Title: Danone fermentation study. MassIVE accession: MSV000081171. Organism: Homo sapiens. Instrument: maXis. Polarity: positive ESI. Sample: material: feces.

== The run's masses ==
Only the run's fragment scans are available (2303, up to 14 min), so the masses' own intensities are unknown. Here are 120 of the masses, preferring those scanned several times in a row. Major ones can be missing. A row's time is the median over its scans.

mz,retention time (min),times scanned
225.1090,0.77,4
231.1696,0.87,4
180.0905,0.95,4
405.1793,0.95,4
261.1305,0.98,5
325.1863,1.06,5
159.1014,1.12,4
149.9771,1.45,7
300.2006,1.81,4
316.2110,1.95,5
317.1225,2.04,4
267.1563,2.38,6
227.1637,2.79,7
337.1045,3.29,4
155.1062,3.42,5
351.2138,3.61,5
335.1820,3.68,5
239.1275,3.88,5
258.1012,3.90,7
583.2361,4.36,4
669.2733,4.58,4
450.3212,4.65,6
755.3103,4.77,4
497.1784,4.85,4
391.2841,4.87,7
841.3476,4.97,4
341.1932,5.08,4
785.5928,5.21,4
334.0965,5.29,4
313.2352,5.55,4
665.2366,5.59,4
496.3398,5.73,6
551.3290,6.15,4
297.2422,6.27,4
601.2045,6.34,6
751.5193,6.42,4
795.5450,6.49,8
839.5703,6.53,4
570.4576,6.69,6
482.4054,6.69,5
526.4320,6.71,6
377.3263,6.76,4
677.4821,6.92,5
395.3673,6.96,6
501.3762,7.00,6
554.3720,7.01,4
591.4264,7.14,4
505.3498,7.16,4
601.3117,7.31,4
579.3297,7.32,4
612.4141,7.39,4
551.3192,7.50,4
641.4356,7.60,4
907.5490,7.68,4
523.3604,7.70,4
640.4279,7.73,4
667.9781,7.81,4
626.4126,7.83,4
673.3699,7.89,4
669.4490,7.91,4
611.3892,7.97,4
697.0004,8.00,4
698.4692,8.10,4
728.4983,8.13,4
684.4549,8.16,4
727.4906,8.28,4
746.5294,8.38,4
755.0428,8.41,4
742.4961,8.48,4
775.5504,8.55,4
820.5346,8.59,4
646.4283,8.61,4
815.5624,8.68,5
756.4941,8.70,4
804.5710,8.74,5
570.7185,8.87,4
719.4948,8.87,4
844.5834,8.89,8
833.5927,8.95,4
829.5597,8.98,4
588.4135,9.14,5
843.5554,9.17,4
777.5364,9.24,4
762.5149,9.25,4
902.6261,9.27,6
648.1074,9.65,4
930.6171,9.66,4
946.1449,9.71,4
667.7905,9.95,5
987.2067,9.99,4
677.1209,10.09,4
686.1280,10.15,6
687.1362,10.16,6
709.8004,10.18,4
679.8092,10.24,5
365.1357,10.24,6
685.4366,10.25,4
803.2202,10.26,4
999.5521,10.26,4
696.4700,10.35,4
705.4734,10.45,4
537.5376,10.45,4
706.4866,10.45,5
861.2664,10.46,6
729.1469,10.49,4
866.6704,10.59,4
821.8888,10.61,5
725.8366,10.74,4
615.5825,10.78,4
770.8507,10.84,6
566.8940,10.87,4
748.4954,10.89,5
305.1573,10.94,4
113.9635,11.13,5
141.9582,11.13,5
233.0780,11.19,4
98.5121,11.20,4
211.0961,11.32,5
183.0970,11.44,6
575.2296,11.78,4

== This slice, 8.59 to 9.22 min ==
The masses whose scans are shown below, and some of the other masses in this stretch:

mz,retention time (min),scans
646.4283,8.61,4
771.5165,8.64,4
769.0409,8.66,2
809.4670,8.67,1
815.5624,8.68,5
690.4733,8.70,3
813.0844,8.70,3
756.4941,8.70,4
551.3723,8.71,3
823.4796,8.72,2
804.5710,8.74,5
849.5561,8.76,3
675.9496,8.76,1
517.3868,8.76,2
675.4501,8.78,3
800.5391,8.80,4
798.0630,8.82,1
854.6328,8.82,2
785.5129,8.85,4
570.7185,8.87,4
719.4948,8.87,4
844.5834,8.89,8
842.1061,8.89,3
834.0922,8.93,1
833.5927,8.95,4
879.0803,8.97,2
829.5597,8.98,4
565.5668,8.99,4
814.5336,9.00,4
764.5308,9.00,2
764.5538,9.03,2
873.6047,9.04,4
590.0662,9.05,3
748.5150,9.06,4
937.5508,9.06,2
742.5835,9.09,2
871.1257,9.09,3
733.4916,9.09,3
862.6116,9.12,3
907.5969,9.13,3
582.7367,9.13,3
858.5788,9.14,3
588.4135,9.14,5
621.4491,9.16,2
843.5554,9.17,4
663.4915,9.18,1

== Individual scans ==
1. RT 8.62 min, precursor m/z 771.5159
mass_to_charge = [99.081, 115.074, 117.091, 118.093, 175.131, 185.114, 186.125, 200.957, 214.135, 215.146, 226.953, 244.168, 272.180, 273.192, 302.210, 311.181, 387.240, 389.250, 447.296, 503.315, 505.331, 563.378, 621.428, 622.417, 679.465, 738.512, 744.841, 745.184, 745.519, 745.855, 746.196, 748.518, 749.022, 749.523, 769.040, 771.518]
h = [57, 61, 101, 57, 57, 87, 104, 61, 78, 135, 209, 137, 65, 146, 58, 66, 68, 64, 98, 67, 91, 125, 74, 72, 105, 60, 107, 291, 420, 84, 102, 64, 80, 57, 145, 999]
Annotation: Low-mass fragments fit 117.091 C6H13O2+, 99.081 C6H11O+.

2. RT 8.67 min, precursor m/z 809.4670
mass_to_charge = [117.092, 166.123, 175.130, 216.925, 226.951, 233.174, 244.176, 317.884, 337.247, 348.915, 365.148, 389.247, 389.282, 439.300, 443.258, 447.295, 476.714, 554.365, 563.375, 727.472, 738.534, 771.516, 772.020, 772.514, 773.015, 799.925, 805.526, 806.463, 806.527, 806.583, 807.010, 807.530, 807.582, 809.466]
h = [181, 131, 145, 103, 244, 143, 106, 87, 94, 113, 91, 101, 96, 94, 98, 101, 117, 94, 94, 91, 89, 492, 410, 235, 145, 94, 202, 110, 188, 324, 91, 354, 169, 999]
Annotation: Ion formula probably C43H69O14+. This scan alone may not settle the call.

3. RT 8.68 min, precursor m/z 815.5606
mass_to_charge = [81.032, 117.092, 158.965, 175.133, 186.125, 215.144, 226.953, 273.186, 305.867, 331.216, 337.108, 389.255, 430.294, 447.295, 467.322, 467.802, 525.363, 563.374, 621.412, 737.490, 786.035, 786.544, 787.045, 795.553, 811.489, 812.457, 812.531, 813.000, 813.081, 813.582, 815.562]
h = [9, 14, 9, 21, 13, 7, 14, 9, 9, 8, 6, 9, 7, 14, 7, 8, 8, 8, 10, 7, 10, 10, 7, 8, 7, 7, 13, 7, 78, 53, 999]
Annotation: Ion formula probably C42H82NNaO10P+. What was isolated is the M+1 isotope of that ion.

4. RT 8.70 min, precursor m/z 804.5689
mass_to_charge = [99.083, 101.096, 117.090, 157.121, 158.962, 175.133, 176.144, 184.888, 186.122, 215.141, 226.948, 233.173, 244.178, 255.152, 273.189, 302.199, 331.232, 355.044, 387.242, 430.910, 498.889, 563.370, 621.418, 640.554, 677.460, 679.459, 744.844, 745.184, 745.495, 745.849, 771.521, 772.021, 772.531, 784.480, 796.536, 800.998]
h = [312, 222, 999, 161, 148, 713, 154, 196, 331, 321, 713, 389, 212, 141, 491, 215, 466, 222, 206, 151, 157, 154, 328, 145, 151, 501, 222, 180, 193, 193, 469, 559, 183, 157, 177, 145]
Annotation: Mass differences fit C3H9N to 745.495. Low-mass fragments fit 101.096 C6H13O+.

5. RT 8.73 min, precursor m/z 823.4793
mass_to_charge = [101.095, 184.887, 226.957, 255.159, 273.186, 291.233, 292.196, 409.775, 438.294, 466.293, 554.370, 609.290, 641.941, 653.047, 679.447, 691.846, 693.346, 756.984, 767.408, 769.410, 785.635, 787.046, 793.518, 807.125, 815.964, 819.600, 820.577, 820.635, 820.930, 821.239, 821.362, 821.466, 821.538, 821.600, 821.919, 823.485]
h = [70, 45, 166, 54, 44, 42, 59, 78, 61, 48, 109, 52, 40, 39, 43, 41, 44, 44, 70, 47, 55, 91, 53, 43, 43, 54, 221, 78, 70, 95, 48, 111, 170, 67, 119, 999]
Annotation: The ion is C42H72NaO14+. This scan alone may not settle the call.

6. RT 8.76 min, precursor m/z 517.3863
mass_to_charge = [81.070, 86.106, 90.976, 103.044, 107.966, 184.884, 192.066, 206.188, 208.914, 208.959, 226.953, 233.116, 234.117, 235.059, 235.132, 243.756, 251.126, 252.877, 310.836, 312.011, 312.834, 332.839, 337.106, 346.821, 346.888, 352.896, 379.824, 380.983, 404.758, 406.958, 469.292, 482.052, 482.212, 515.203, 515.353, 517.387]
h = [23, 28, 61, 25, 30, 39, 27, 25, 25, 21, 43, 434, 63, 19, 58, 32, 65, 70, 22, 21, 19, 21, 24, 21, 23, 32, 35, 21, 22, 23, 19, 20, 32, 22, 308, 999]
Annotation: The ion is C30H54NaO5+. This scan alone may not settle the call.

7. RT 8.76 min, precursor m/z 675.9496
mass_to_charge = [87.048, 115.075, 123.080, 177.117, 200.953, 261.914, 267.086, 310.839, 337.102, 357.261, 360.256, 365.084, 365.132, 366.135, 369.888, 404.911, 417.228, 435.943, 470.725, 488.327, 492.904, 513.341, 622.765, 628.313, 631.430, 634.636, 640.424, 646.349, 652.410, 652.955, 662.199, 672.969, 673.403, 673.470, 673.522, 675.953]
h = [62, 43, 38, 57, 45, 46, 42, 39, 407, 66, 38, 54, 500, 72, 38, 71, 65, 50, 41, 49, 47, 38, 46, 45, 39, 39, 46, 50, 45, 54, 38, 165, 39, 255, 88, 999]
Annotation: Low-mass fragments fit 123.080 C8H11O+, 115.075 C6H11O2+.

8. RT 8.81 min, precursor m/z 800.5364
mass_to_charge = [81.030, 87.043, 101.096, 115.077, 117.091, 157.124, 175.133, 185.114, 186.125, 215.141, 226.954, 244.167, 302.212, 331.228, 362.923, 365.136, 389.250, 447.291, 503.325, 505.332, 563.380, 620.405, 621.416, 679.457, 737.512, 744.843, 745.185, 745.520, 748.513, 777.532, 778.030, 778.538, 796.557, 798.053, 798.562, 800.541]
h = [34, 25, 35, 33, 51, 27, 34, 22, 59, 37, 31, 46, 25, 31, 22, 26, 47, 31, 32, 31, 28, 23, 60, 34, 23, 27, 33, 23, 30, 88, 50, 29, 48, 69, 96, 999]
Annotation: Low-mass fragments fit 117.091 C6H13O2+, 101.096 C6H13O+.

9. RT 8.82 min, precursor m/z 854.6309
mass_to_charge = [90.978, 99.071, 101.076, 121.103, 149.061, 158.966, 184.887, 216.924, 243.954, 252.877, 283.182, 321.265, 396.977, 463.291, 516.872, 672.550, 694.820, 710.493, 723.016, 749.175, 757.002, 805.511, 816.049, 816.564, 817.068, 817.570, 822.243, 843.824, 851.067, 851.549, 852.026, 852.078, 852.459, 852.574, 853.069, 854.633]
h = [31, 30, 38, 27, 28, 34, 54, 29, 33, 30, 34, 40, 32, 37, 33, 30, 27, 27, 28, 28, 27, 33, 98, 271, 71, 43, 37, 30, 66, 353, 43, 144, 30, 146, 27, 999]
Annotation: Ion formula probably C46H89NNaO11+. Another ion of the same compound would help confirm this.

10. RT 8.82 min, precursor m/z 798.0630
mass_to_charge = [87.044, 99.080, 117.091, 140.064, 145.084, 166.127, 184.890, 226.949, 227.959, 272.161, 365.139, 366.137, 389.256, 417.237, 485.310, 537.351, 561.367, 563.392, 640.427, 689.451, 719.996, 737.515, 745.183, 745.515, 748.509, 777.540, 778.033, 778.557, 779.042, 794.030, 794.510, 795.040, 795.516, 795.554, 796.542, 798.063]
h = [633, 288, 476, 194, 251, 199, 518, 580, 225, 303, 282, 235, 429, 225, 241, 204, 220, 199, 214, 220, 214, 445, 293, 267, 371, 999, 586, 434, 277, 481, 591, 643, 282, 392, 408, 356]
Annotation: Low-mass fragments fit 117.091 C6H13O2+, 87.044 C4H7O2+.

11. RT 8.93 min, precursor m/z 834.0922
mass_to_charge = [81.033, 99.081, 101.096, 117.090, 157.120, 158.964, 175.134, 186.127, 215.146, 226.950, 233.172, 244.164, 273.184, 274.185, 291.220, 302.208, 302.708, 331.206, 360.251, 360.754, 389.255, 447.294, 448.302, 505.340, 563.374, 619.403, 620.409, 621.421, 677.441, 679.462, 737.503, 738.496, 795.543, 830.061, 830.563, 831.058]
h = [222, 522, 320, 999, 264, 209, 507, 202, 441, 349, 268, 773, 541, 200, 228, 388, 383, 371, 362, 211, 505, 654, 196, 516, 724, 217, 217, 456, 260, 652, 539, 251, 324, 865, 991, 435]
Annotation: Low-mass fragments fit 101.096 C6H13O+, 81.033 C5H5O+.

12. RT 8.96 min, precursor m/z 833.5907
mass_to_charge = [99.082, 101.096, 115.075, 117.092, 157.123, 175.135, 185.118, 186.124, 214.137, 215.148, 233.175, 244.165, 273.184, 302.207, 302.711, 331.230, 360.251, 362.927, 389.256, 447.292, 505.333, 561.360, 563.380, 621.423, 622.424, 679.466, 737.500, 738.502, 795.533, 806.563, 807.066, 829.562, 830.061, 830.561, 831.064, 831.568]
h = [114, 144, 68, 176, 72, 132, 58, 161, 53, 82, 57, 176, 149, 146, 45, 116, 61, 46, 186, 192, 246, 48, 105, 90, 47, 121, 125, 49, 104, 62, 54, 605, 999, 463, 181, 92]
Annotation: Low-mass fragments fit 115.075 C6H11O2+, 101.096 C6H13O+.

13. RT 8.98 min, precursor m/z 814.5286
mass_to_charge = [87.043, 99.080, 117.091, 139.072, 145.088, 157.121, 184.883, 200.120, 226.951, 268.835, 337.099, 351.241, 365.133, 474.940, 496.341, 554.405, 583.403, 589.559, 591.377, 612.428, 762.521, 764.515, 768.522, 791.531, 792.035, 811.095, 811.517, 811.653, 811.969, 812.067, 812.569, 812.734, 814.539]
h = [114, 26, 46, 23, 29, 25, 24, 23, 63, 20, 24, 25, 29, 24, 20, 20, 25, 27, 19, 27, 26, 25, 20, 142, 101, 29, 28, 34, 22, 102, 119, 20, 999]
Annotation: Mass differences fit CH2O2 to 768.522. Low-mass fragments fit 117.091 C6H13O2+, 99.080 C6H11O+, 87.043 C4H7O2+.

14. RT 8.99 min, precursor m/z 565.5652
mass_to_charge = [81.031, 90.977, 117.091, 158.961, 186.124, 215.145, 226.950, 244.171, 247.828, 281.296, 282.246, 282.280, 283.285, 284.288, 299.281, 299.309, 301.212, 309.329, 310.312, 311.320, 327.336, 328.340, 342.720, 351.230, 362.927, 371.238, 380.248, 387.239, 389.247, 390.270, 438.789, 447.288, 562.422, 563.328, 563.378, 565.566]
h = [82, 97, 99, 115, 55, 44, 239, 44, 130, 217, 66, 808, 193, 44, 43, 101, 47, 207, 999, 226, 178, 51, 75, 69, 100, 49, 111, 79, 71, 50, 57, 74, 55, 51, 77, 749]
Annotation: The ion is C36H73N2O2+. This scan alone may not settle the call.

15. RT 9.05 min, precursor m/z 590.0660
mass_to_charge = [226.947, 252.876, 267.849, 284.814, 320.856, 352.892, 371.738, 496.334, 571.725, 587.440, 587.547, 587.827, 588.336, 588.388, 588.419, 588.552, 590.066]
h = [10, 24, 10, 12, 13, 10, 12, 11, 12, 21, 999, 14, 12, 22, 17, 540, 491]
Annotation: Reads as inorganic or metal-containing ion. This scan alone may not settle the call.

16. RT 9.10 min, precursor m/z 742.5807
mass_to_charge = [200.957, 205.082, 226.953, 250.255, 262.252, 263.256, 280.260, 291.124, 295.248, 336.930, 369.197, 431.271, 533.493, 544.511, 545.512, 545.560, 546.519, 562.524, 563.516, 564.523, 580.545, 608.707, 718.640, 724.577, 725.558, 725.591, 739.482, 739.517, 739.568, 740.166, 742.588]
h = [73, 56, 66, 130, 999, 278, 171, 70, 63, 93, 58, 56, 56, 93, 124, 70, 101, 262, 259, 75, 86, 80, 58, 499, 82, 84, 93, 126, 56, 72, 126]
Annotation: The ion is C42H80NO9+. This scan alone may not settle the call.

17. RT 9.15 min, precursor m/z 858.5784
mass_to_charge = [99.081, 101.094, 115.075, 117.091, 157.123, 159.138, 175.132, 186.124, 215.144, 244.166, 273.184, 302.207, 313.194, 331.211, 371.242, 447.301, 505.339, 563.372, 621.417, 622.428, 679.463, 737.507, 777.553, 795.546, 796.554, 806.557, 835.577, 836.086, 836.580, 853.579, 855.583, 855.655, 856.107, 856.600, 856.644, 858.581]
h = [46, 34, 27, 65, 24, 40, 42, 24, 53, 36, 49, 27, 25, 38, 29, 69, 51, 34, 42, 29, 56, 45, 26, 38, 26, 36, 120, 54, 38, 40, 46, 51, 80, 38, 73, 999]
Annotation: Low-mass fragments fit 159.138 C9H19O2+, 117.091 C6H13O2+, 115.075 C6H11O2+.

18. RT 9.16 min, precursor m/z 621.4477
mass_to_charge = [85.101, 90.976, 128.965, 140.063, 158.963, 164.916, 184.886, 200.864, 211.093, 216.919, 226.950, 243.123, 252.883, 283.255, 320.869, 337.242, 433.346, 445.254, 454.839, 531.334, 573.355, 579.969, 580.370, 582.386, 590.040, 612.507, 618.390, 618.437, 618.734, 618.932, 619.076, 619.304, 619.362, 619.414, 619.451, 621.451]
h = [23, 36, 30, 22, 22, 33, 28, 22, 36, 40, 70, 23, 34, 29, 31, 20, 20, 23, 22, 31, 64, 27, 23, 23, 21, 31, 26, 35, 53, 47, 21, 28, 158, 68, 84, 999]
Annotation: Ion formula probably C38H62NaO5+. Another ion of the same compound would help confirm this.

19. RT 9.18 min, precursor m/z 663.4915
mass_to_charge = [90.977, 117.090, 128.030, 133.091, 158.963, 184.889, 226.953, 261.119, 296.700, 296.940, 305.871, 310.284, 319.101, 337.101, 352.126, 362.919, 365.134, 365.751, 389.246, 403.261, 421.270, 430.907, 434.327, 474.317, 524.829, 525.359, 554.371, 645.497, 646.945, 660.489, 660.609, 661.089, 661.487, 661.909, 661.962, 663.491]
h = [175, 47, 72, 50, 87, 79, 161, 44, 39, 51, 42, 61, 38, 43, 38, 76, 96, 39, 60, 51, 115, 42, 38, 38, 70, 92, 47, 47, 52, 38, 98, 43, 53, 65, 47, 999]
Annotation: Ion formula probably C36H68N2NaO7+. This scan alone may not settle the call.

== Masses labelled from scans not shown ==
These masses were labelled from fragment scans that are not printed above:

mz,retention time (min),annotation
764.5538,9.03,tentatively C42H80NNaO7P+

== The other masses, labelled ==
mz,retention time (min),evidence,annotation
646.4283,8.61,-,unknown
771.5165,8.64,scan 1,unknown
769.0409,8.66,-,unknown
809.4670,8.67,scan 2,tentatively C43H69O14+
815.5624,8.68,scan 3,perhaps an isotope peak of C42H82NNaO10P+
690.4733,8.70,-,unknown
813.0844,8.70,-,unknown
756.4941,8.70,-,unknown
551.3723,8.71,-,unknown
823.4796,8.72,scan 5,probably C42H72NaO14+
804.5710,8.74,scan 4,unknown
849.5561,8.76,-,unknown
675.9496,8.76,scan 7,unknown
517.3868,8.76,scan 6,probably C30H54NaO5+
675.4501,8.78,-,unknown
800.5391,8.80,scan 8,unknown
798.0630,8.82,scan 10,unknown
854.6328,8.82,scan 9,tentatively C46H89NNaO11+
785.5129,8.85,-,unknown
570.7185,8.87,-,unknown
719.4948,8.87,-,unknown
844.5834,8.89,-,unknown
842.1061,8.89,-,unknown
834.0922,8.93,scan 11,unknown
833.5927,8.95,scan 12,unknown
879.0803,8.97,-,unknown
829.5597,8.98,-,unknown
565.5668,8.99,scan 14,probably C36H73N2O2+
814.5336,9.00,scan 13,unknown
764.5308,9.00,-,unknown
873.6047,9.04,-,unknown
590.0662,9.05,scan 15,probably an inorganic or metal-containing ion
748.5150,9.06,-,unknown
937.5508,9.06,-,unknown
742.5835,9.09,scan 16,probably C42H80NO9+
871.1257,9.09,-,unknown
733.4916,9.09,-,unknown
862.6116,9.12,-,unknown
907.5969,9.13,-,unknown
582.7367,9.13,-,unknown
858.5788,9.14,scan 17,unknown
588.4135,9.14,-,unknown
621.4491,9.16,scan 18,tentatively C38H62NaO5+
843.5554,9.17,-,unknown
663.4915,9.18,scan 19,tentatively C36H68N2NaO7+